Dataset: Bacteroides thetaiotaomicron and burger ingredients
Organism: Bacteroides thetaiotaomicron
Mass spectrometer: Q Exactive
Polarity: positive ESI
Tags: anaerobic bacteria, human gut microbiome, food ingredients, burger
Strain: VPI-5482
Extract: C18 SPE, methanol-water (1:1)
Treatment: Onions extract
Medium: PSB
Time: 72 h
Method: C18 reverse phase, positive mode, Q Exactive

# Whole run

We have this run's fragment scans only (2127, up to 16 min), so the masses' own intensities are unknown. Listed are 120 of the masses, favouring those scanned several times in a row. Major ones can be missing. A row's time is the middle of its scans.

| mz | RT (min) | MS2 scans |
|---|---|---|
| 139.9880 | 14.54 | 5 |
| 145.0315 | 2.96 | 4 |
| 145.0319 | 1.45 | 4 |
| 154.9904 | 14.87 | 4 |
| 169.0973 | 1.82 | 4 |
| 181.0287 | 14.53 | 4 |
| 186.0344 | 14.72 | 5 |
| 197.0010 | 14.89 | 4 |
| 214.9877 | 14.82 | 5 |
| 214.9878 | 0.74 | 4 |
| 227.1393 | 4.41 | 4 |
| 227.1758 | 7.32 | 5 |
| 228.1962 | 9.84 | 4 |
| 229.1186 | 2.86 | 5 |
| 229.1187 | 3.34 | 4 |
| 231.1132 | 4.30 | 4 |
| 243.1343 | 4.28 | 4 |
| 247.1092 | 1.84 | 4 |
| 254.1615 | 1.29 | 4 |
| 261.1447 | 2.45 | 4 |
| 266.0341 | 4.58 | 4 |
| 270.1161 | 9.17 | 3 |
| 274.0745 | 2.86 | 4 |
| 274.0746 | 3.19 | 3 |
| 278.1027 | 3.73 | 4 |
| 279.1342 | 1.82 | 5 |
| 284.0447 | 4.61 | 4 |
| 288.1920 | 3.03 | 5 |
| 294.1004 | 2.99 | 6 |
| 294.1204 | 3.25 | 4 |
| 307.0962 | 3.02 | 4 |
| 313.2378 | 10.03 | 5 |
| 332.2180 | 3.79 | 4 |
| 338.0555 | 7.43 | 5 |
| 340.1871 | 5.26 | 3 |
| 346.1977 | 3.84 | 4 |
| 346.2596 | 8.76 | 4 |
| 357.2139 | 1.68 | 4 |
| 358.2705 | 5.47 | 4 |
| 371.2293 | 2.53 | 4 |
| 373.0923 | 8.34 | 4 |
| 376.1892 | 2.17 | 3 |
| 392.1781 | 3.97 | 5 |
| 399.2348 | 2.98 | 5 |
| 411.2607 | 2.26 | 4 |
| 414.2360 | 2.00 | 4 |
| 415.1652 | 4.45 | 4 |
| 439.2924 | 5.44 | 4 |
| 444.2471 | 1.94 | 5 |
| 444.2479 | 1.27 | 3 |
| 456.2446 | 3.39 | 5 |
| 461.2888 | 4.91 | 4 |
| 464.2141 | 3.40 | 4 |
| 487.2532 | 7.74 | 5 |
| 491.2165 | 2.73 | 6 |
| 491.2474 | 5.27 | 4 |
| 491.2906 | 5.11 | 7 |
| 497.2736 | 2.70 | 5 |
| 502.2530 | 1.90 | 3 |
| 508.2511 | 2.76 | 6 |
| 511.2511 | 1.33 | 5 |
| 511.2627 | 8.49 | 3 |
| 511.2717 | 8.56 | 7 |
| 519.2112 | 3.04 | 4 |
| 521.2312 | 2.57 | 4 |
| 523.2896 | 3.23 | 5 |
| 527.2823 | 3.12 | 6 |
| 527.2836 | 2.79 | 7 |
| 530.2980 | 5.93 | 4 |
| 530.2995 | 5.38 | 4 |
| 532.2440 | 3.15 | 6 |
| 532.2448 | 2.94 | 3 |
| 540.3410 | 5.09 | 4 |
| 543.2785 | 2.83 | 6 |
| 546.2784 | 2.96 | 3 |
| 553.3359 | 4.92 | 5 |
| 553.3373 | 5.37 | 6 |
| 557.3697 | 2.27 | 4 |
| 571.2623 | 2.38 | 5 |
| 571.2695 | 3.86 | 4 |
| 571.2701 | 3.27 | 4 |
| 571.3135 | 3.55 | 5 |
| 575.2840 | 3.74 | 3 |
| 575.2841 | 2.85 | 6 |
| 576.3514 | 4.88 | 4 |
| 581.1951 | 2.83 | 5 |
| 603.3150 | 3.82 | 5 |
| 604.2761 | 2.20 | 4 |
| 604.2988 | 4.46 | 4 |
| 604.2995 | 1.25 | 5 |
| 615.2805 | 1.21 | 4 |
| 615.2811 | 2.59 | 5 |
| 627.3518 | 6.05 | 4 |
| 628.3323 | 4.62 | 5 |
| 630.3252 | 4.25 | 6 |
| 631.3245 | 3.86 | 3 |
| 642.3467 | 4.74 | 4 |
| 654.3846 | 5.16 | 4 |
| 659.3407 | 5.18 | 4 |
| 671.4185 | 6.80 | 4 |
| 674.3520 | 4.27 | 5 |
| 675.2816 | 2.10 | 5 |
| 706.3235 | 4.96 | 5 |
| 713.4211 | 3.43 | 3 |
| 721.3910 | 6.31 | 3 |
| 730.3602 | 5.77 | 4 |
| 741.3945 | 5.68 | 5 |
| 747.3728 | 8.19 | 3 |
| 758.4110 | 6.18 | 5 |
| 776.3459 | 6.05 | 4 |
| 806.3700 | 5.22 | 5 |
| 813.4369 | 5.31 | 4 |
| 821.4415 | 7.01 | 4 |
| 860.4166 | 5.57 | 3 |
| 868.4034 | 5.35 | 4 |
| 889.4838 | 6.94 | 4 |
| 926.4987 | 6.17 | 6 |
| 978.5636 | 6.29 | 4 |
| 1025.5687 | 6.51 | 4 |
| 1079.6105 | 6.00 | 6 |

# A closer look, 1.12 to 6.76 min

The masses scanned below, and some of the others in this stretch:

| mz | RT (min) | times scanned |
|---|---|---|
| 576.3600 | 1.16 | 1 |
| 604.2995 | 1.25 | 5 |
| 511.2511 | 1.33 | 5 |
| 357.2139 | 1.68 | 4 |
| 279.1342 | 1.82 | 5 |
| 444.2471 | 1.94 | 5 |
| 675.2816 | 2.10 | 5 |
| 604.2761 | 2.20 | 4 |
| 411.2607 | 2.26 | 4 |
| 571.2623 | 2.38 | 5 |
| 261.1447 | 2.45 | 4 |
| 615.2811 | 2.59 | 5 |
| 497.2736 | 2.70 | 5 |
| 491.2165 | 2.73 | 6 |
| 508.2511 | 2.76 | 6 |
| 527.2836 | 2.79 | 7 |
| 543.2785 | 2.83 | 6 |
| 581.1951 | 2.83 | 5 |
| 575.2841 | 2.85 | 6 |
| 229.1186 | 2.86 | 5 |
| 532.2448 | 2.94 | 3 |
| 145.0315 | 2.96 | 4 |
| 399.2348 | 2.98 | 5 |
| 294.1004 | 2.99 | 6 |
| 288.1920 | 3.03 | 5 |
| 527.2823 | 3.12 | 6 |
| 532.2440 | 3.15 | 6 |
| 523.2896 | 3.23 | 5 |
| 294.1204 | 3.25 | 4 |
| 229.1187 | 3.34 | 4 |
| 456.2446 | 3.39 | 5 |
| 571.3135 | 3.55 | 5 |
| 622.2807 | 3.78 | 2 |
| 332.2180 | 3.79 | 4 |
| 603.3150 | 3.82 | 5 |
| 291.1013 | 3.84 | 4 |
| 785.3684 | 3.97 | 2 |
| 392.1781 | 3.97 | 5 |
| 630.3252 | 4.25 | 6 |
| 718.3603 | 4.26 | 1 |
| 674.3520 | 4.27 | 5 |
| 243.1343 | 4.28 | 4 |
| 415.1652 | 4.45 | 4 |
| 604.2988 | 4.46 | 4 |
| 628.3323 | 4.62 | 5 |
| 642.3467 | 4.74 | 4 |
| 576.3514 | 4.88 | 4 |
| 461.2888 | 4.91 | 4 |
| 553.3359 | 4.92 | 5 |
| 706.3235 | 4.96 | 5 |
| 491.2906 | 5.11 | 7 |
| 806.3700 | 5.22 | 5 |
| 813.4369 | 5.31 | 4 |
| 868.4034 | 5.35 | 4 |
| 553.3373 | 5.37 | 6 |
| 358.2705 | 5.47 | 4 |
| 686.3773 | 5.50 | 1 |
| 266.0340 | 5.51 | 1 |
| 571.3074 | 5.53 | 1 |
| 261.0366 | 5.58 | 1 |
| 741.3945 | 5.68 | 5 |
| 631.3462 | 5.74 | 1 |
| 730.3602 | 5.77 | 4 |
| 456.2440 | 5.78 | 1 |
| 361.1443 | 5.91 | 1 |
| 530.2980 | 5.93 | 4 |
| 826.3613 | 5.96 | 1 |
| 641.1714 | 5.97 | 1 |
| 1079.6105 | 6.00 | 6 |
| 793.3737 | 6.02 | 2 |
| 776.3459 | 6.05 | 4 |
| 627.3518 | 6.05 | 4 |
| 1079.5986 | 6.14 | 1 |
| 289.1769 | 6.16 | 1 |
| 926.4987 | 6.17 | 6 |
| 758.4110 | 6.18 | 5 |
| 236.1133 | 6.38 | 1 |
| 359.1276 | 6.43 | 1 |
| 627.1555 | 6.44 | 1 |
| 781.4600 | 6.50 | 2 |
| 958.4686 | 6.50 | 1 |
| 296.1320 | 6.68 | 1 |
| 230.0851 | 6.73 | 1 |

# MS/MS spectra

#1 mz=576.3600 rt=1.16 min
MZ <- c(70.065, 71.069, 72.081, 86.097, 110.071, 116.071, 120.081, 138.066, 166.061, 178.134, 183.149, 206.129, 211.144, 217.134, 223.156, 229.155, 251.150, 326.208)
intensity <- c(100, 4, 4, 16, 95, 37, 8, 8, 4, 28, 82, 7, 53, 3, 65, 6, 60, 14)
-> Fragments with one fitting formula: 138.066 C6H8N3O+, 120.081 C8H10N+, 116.071 C5H10NO2+, 110.071 C5H8N3+, 86.097 C5H12N+, 70.065 C4H8N+. Possible markers: 110.071 (histidine immonium), 86.097 (leucine or isoleucine immonium), 70.065 (proline immonium). No formula scored well. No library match.

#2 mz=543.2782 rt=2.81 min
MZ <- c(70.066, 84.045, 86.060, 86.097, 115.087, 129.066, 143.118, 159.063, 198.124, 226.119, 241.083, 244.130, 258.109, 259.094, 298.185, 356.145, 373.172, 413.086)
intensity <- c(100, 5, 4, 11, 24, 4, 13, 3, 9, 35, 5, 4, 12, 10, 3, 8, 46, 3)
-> C23H39N6O9+; most likely C23H38N6O9 as [M+H]+. No structure assigned. (p = 0.99).
Candidates for C23H38N6O9 [M+H]+, with the chance of each: CCC(C)C(NC(=O)CN)C(=O)N1CCCC1C(=O)NC(CCC(N)=O)C(=O)NC(CCC(=O)O)C(=O)O (in silico) (10%) | CC(C)CC(NC(=O)CN)C(=O)N1CCCC1C(=O)NC(CCC(N)=O)C(=O)NC(CCC(=O)O)C(=O)O (in silico) (7%) | something else (83%)
Peak assignments: 70.066 = C4H8N+ | 84.045 = C4H6NO+ | 86.060 = C4H8NO+ | 86.097 = C5H12N+ | 115.087 = C5H11N2O+ | 143.118 = C7H15N2O+ | 198.124 = C9H16N3O2+ | 226.119 = C10H16N3O3+ | 244.130 = C10H18N3O4+ | 258.109 = C10H16N3O5+ | 356.145 = C15H22N3O7+ | 373.172 = C15H25N4O7+

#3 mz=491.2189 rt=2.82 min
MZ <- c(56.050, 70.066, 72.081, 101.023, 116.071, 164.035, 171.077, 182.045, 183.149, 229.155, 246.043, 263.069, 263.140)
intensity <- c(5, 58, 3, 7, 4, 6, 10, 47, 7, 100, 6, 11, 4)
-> Ion formula C20H35N4O8S+; adduct and structure open. (p = 1.00). Class: Polypeptides.
Peak assignments: 56.050 = C3H6N+ | 70.066 = C4H8N+ | 101.023 = C4H5O3+ | 164.035 = C8H6NO3+ | 171.077 = C7H11N2O3+ | 182.045 = C8H8NO4+ | 183.149 = C10H19N2O+ | 229.155 = C11H21N2O3+ | 246.043 = C9H12NO5S+ | 263.069 = C9H15N2O5S+

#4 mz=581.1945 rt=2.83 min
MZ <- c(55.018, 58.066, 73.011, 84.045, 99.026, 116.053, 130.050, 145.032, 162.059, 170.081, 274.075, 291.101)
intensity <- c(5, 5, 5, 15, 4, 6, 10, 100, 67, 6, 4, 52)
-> Ion formula C22H37N4O10S2+; adduct and structure open. (p = 0.95). Class: Carboxylic acids and derivatives.
Peak assignments: 55.018 = C3H3O+ | 58.066 = C3H8N+ | 73.011 = C3H5S+ | 84.045 = C4H6NO+ | 99.026 = C5H7S+ | 116.053 = C5H10NS+ | 130.050 = C5H8NO3+ | 145.032 = C6H9O2S+ | 162.059 = C6H12NO2S+ | 170.081 = C8H12NO3+ | 274.075 = C11H16NO5S+

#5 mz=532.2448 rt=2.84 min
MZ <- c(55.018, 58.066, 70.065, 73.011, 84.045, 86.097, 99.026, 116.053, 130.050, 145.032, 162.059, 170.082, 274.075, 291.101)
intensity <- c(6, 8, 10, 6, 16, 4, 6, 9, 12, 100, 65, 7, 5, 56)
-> Ion formula C22H38N5O8S+; adduct and structure open. This ion alone may not settle the call. (p = 0.93).
Peak assignments: 55.018 = C3H3O+ | 58.066 = C3H8N+ | 70.065 = C4H8N+ | 73.011 = C3H5S+ | 84.045 = C4H6NO+ | 99.026 = C5H7S+ | 116.053 = C5H10NS+ | 130.050 = C5H8NO3+ | 145.032 = C6H9O2S+ | 162.059 = C6H12NO2S+ | 170.082 = C8H12NO3+

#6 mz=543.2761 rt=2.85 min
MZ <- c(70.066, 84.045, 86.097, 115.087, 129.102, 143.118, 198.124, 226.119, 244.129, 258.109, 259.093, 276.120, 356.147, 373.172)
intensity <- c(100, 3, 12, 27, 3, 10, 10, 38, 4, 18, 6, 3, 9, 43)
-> C23H39N6O9+; most likely C23H38N6O9 as [M+H]+. No structure assigned. (p = 1.00).
Candidates for C23H38N6O9 [M+H]+, with the chance of each: CCC(C)C(NC(=O)CN)C(=O)N1CCCC1C(=O)NC(CCC(N)=O)C(=O)NC(CCC(=O)O)C(=O)O (in silico) (10%) | CC(C)CC(NC(=O)CN)C(=O)N1CCCC1C(=O)NC(CCC(N)=O)C(=O)NC(CCC(=O)O)C(=O)O (in silico) (7%) | something else (83%)
Peak assignments: 70.066 = C4H8N+ | 86.097 = C5H12N+ | 115.087 = C5H11N2O+ | 143.118 = C7H15N2O+ | 198.124 = C9H16N3O2+ | 226.119 = C10H16N3O3+ | 258.109 = C10H16N3O5+ | 259.093 = C10H15N2O6+ | 373.172 = C15H25N4O7+

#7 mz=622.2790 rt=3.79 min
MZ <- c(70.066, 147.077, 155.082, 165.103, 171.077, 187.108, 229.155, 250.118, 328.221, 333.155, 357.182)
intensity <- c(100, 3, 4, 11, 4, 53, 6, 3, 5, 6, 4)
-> Fragments with one fitting formula: 165.103 C9H13N2O+, 70.066 C4H8N+. Possible markers: 70.066 (proline immonium). No formula scored well. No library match.

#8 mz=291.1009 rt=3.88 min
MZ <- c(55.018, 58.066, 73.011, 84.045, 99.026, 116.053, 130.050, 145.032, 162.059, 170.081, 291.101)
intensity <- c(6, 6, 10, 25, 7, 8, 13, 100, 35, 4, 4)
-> [M+H]+ of C11H18N2O5S; best candidate, uncertain: CC=CSCC(NC(=O)CCC(N)C(=O)O)C(=O)O. (p = 0.55). Class: Carboxylic acids and derivatives.
Candidates for C11H18N2O5S [M+H]+, with the chance of each: CC=CSCC(NC(=O)CCC(N)C(=O)O)C(=O)O (55%) | something else (45%)
Peak assignments: 55.018 = C3H3O+ | 58.066 = C3H8N+ | 73.011 = C3H5S+ | 84.045 = C4H6NO+ | 99.026 = C5H7S+ | 116.053 = C5H10NS+ | 130.050 = C5H8NO3+ | 145.032 = C6H9O2S+ | 162.059 = C6H12NO2S+ | 291.101 = C11H19N2O5S+ (precursor)

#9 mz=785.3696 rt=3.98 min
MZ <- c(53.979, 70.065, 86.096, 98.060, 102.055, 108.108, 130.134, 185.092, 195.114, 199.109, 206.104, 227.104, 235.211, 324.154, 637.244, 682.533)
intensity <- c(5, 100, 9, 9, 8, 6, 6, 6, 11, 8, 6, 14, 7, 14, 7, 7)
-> C33H53N8O14+; most likely C33H52N8O14 as [M+H]+. No structure assigned. (p = 0.75).
Peak assignments: 70.065 = C4H8N+ | 86.096 = C5H12N+ | 98.060 = C5H8NO+ | 102.055 = C4H8NO2+ | 130.134 = C6H16N3+ | 185.092 = C8H13N2O3+ | 199.109 = C9H15N2O3+ | 206.104 = C9H12N5O+ | 637.244 = C22H37N8O14+

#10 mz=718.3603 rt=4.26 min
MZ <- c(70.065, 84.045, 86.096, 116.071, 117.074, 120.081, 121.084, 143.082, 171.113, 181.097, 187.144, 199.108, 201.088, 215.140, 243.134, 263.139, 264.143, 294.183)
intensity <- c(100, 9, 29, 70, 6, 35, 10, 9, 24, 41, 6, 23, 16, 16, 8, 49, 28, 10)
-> Best ion formula, uncertain: C30H52N7O13+. A better scan would help confirm this. (p = 0.73).
Peak assignments: 70.065 = C4H8N+ | 84.045 = C4H6NO+ | 86.096 = C5H12N+ | 116.071 = C5H10NO2+ | 120.081 = C8H10N+ | 143.082 = C6H11N2O2+ | 171.113 = C8H15N2O2+ | 181.097 = C9H13N2O2+ | 187.144 = C9H19N2O2+ | 199.108 = C9H15N2O3+ | 215.140 = C10H19N2O3+ | 243.134 = C11H19N2O4+ | 263.139 = C14H19N2O3+ | 294.183 = C17H26O4+•

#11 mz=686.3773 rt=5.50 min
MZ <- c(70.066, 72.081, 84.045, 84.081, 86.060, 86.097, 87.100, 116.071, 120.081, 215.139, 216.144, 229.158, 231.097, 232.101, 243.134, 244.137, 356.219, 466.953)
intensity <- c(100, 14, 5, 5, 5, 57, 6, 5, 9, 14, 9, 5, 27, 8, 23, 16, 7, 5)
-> Fragments with one fitting formula: 120.081 C8H10N+, 116.071 C5H10NO2+, 86.097 C5H12N+, 86.060 C4H8NO+, 84.081 C5H10N+, 72.081 C4H10N+, 70.066 C4H8N+. Possible markers: 86.097 (leucine or isoleucine immonium), 70.066 (proline immonium). No formula scored well. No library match.

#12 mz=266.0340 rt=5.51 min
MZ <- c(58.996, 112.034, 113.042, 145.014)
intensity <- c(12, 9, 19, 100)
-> Ion formula C9H16NO2S3+; adduct and structure open. (p = 0.92). Class: Carboxylic acids and derivatives.
Peak assignments: 58.996 = C2H3S+ | 113.042 = C6H9S+ | 145.014 = C6H9S2+

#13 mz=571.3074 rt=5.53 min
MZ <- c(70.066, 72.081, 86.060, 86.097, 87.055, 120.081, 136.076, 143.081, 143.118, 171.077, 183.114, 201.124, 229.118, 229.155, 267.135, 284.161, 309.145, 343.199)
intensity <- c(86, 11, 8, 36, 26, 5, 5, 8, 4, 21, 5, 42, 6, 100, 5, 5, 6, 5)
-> C25H43N6O9+; most likely C25H42N6O9 as [M+H]+. No structure assigned. (p = 0.95). Class: Polypeptides.
Peak assignments: 70.066 = C4H8N+ | 72.081 = C4H10N+ | 86.060 = C4H8NO+ | 86.097 = C5H12N+ | 87.055 = C3H7N2O+ | 120.081 = C8H10N+ | 136.076 = C8H10NO+ | 143.081 = C6H11N2O2+ | 143.118 = C7H15N2O+ | 171.077 = C7H11N2O3+ | 183.114 = C9H15N2O2+ | 201.124 = C9H17N2O3+ | 229.118 = C10H17N2O4+ | 229.155 = C11H21N2O3+ | 284.161 = C13H22N3O4+ | 309.145 = C15H21N2O5+ | 343.199 = C15H27N4O5+

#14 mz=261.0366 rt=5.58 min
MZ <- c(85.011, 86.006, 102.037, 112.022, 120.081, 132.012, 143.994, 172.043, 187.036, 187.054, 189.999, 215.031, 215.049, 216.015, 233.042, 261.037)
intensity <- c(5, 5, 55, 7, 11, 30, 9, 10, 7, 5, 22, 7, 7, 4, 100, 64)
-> Best ion formula, uncertain: C9H13N2O3S2+. (p = 0.72). Class: Carboxylic acids and derivatives.
Peak assignments: 85.011 = C4H5S+ | 86.006 = C3H4NS+ | 102.037 = C4H8NS+ | 112.022 = C5H6NS+ | 120.081 = C8H10N+ | 132.012 = C4H6NO2S+ | 143.994 = C5H6NS2+ | 172.043 = C7H10NO2S+ | 187.036 = C7H11N2S2+ | 187.054 = C7H11N2O2S+ | 189.999 = C6H8NO2S2+ | 215.031 = C8H11N2OS2+ | 215.049 = C8H11N2O3S+ | 233.042 = C8H13N2O2S2+ | 261.037 = C9H13N2O3S2+ (precursor)

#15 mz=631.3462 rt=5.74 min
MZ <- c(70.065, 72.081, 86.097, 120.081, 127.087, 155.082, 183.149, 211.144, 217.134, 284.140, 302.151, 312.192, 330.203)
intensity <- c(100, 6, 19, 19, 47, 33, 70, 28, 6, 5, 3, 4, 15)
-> Ion formula C31H47N6O8+; adduct and structure open. (p = 0.98). Class: Polypeptides.
Peak assignments: 70.065 = C4H8N+ | 72.081 = C4H10N+ | 86.097 = C5H12N+ | 120.081 = C8H10N+ | 127.087 = C6H11N2O+ | 155.082 = C7H11N2O2+ | 183.149 = C10H19N2O+ | 211.144 = C11H19N2O2+ | 217.134 = C13H17N2O+ | 284.140 = C16H18N3O2+ | 330.203 = C15H28N3O5+

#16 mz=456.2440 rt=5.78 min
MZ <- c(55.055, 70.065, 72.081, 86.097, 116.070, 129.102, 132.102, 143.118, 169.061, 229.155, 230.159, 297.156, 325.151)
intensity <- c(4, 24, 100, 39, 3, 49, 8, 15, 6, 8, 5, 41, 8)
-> C20H34N5O7+; most likely C20H33N5O7 as [M+H]+. No structure assigned. (p = 0.75).
Peak assignments: 55.055 = C4H7+ | 70.065 = C4H8N+ | 72.081 = C4H10N+ | 86.097 = C5H12N+ | 129.102 = C6H13N2O+ | 132.102 = C6H14NO2+ | 143.118 = C7H15N2O+ | 169.061 = C7H9N2O3+ | 229.155 = C11H21N2O3+ | 297.156 = C13H21N4O4+ | 325.151 = C14H21N4O5+

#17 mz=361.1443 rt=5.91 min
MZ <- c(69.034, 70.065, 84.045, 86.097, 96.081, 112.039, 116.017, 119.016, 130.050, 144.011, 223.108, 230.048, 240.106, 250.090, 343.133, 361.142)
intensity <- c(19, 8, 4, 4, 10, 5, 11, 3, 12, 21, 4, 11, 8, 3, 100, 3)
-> C15H25N2O6S+; most likely C15H24N2O6S as [M+H]+. No structure assigned. (p = 0.92). Class: Carboxylic acids and derivatives.
Peak assignments: 69.034 = C4H5O+ | 70.065 = C4H8N+ | 96.081 = C6H10N+ | 112.039 = C5H6NO2+ | 116.017 = C4H6NOS+ | 130.050 = C5H8NO3+ | 144.011 = C5H6NO2S+ | 223.108 = C11H15N2O3+ | 230.048 = C9H12NO4S+ | 240.106 = C12H18NO2S+ | 343.133 = C15H23N2O5S+ | 361.142 = C15H25N2O6S+ (precursor)

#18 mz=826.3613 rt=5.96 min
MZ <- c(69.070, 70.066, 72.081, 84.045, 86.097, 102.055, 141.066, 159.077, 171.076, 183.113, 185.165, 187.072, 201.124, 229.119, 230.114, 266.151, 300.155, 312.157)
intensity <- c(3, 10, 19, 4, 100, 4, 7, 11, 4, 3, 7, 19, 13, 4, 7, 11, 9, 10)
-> Fragments with one fitting formula: 159.077 C6H11N2O3+, 141.066 C6H9N2O2+, 86.097 C5H12N+, 72.081 C4H10N+, 70.066 C4H8N+. Possible markers: 86.097 (leucine or isoleucine immonium). No formula scored well. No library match.

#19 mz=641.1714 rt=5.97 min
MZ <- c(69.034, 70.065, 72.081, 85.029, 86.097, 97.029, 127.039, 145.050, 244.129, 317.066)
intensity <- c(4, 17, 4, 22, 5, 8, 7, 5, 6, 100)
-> Neutral losses: C12H20O10 to 317.066. Fragments with one fitting formula: 127.039 C6H7O3+, 97.029 C5H5O2+, 85.029 C4H5O2+, 70.065 C4H8N+. Possible markers: 70.065 (proline immonium). No formula scored well. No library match.

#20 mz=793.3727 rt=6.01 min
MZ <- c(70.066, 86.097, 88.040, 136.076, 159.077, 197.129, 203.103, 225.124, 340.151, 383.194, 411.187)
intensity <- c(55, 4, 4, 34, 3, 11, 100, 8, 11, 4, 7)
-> C35H53N8O13+; most likely C35H49N7O13 as [M+NH4]+. No structure assigned. (p = 0.98). Class: Polypeptides.
Candidates for C35H49N7O13 [M+NH4]+, with the chance of each: CC(C)CC(NC(=O)C1CCC(=O)N1)C(=O)NC(CC(=O)O)C(=O)NC(C)C(=O)NC(Cc1ccc(O)cc1)C(=O)N1CCCC1C(=O)NC(CO)C(=O)O (in silico) (11%) | something else (89%)
Peak assignments: 70.066 = C4H8N+ | 136.076 = C8H10NO+ | 197.129 = C10H17N2O2+ | 203.103 = C8H15N2O4+ | 225.124 = C11H17N2O3+

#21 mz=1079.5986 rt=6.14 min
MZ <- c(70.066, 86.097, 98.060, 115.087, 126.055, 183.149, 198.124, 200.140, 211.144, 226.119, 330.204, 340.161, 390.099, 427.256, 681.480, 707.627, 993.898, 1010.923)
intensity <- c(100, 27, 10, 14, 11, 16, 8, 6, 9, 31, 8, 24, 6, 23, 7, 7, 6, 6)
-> Fragments with one fitting formula: 126.055 C6H8NO2+, 115.087 C5H11N2O+, 98.060 C5H8NO+, 86.097 C5H12N+, 70.066 C4H8N+. Possible markers: 86.097 (leucine or isoleucine immonium), 70.066 (proline immonium). No formula scored well. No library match.

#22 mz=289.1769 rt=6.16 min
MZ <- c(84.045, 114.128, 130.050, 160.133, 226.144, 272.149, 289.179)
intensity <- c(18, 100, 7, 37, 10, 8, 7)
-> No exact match. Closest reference: gamma-Glutamylleucine, CC(C)CC(NC(=O)CCC(N)C(=O)O)C(=O)O ([M+H]+ 261.1445), shifted by +28.0313 (+C2H4). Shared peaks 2, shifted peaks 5. That gives C13H24N2O5 ([M+H]+).
Peak assignments: 84.045 = C4H6NO+ | 114.128 = C7H16N+ | 130.050 = C5H8NO3+ | 160.133 = C8H18NO2+ | 226.144 = C12H20NO3+ | 272.149 = C13H22NO5+ | 289.179 = C13H25N2O5+ (precursor)

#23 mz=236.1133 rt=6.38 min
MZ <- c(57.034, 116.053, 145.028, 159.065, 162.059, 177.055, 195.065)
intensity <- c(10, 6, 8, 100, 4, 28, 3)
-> C9H18NO6+; most likely C9H14O6 as [M+NH4]+. No structure assigned. (p = 0.92).
Peak assignments: 57.034 = C3H5O+ | 159.065 = C7H11O4+

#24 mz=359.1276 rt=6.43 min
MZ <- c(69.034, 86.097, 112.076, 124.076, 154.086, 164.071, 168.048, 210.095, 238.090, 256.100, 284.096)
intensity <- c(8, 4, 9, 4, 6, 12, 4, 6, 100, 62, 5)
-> C15H23N2O6S+; most likely C15H22N2O6S as [M+H]+. No structure assigned. (p = 0.94). Class: Carboxylic acids and derivatives.
Peak assignments: 69.034 = C4H5O+ | 112.076 = C6H10NO+ | 154.086 = C8H12NO2+ | 164.071 = C9H10NO2+ | 168.048 = C8H10NOS+ | 210.095 = C11H16NOS+ | 238.090 = C12H16NO2S+ | 256.100 = C12H18NO3S+ | 284.096 = C13H18NO4S+

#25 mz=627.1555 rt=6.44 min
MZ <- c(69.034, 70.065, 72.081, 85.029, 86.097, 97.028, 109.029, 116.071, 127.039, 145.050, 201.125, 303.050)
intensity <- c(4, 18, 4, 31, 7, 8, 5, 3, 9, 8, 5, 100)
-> Neutral losses: C12H20O10 to 303.050. Fragments with one fitting formula: 145.050 C6H9O4+, 127.039 C6H7O3+, 97.028 C5H5O2+, 86.097 C5H12N+, 85.029 C4H5O2+, 70.065 C4H8N+. Possible markers: 70.065 (proline immonium). No formula scored well. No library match.

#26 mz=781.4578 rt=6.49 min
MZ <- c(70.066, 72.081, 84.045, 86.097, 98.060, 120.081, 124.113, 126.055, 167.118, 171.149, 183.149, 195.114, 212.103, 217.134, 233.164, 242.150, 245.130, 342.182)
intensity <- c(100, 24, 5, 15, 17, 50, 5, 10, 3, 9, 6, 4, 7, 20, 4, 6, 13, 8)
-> Fragments with one fitting formula: 171.149 C9H19N2O+, 126.055 C6H8NO2+, 120.081 C8H10N+, 98.060 C5H8NO+, 86.097 C5H12N+, 84.045 C4H6NO+, 72.081 C4H10N+, 70.066 C4H8N+. Possible markers: 120.081 (phenylalanine immonium), 86.097 (leucine or isoleucine immonium), 70.066 (proline immonium). No formula scored well. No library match.

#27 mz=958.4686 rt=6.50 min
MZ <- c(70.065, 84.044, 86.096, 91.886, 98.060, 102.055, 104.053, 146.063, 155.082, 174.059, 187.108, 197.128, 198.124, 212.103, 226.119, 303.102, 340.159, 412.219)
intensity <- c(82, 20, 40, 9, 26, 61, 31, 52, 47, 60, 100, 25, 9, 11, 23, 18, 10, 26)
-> Fragments with one fitting formula: 155.082 C7H11N2O2+, 102.055 C4H8NO2+, 98.060 C5H8NO+, 86.096 C5H12N+, 84.044 C4H6NO+, 70.065 C4H8N+. Possible markers: 86.096 (leucine or isoleucine immonium), 84.044 (glutamate or glutamine fragment), 70.065 (proline immonium). No formula scored well. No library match.

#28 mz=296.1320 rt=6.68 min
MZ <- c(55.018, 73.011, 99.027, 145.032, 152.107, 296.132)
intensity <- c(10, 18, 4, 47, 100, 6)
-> Best ion formula, uncertain: C15H22NO3S+. (p = 0.59).
Peak assignments: 55.018 = C3H3O+ | 73.011 = C3H5S+ | 99.027 = C5H7S+ | 145.032 = C6H9O2S+ | 152.107 = C9H14NO+ | 296.132 = C15H22NO3S+ (precursor)

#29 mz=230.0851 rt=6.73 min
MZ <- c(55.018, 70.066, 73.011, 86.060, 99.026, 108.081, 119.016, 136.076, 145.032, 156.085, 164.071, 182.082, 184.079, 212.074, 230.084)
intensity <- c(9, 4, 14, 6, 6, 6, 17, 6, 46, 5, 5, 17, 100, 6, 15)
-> Ion formula C10H16NO3S+; adduct and structure open. (p = 0.99).
Peak assignments: 55.018 = C3H3O+ | 70.066 = C4H8N+ | 73.011 = C3H5S+ | 86.060 = C4H8NO+ | 99.026 = C5H7S+ | 108.081 = C7H10N+ | 119.016 = C4H7O2S+ | 136.076 = C8H10NO+ | 145.032 = C6H9O2S+ | 156.085 = C8H14NS+ | 164.071 = C9H10NO2+ | 182.082 = C9H12NO3+ | 184.079 = C9H14NOS+ | 212.074 = C10H14NO2S+ | 230.084 = C10H16NO3S+ (precursor)

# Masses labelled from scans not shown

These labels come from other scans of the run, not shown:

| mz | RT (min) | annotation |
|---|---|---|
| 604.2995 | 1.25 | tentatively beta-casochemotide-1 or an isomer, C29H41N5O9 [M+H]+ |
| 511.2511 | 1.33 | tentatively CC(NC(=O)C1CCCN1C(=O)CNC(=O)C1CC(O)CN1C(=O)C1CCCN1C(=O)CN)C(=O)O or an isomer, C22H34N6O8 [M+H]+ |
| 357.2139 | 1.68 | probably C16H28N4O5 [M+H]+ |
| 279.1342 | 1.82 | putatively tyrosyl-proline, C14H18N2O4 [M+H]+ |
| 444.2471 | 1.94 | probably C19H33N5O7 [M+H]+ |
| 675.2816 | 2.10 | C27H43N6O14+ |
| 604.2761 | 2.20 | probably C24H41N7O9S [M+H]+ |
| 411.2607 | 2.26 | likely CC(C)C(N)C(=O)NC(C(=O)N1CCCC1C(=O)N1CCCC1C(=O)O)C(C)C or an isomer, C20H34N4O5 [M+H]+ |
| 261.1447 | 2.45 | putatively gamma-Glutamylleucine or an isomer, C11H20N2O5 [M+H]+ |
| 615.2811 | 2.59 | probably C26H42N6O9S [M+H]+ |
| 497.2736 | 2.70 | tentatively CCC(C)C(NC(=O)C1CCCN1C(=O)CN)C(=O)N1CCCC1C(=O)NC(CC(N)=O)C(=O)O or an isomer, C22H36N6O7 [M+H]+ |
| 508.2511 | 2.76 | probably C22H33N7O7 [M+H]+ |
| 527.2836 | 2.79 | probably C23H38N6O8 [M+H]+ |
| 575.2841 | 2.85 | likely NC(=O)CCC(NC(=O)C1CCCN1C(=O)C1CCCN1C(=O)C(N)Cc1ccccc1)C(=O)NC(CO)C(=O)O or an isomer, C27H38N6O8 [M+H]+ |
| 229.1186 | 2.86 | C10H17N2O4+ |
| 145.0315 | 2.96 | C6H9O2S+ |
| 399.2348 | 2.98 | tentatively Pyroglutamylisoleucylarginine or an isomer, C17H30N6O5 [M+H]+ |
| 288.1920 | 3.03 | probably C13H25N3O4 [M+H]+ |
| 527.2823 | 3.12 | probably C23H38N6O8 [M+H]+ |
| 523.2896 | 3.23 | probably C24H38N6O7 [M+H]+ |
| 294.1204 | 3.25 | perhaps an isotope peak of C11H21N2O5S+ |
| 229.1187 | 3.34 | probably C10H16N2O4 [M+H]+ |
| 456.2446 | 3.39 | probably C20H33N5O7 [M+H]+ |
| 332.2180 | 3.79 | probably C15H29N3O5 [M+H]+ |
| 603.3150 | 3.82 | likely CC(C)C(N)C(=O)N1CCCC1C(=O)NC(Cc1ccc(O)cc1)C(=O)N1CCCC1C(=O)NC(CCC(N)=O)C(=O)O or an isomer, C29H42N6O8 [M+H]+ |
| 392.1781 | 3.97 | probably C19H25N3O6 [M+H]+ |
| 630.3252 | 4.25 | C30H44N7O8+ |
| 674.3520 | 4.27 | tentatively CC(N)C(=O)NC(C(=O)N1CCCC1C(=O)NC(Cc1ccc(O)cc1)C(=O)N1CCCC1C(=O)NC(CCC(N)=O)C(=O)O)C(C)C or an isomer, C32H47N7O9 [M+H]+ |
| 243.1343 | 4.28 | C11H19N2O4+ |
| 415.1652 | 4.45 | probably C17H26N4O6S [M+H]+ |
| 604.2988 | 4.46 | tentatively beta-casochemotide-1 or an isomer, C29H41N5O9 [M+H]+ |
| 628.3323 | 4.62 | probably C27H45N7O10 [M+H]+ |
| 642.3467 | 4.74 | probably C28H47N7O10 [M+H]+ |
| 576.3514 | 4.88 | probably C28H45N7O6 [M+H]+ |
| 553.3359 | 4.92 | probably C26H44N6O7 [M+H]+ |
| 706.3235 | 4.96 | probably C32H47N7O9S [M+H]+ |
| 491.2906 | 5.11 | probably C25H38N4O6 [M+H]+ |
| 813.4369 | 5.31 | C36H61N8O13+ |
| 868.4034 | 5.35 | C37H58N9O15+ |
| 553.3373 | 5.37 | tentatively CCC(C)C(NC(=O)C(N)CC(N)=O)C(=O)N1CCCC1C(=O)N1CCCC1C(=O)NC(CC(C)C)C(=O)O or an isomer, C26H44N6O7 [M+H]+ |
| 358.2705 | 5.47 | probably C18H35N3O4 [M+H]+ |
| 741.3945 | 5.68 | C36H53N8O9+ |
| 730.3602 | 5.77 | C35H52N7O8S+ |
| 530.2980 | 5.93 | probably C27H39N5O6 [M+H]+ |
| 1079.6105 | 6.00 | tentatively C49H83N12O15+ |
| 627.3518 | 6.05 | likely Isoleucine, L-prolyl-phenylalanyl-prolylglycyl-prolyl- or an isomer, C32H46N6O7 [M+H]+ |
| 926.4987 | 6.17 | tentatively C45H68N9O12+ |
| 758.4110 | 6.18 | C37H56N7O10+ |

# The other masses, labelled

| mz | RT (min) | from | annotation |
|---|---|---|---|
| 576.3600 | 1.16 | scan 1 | unassigned |
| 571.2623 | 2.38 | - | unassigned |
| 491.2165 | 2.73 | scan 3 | C20H35N4O8S+ |
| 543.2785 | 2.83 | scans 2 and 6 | probably C23H38N6O9 [M+H]+ |
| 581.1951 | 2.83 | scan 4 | C22H37N4O10S2+ |
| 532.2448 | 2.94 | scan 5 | probably C22H38N5O8S+ |
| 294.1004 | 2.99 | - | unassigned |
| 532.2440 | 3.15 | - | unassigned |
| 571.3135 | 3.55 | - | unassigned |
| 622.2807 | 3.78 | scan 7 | unassigned |
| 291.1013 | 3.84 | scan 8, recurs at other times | tentatively CC=CSCC(NC(=O)CCC(N)C(=O)O)C(=O)O, C11H18N2O5S [M+H]+ (perhaps background, or a peak's tail) |
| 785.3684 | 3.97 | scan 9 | probably C33H52N8O14 [M+H]+ |
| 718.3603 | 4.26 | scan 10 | tentatively C30H52N7O13+ |
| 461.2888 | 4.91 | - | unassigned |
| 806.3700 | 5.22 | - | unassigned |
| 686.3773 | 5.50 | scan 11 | unassigned |
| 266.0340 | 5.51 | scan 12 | C9H16NO2S3+ |
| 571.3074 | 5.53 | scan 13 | probably C25H42N6O9 [M+H]+ |
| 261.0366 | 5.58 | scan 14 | tentatively C9H13N2O3S2+ |
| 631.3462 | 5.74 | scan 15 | C31H47N6O8+ |
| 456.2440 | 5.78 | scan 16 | probably C20H33N5O7 [M+H]+ |
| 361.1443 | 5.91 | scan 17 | probably C15H24N2O6S [M+H]+ |
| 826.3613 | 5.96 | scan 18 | unassigned |
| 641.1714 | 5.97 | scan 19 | unassigned |
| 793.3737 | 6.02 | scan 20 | probably C35H49N7O13 [M+NH4]+ |
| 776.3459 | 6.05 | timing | probably [M+H]+ of the molecule that gives 793.3737 (C35H49N7O13) |
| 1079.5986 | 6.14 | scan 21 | unassigned |
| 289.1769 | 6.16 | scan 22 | probably C13H24N2O5 [M+H]+ |
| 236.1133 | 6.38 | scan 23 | probably C9H14O6 [M+NH4]+ |
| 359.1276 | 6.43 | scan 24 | probably C15H22N2O6S [M+H]+ |
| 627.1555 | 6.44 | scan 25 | unassigned |
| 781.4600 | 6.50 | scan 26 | unassigned |
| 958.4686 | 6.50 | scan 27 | unassigned |
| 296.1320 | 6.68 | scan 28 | tentatively C15H22NO3S+ |
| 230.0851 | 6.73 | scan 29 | C10H16NO3S+ |

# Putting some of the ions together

- At 6.02 min, 2 masses probably come from one molecule, C35H49N7O13: 793.3737 [M+NH4]+ and 776.3459 [M+H]+.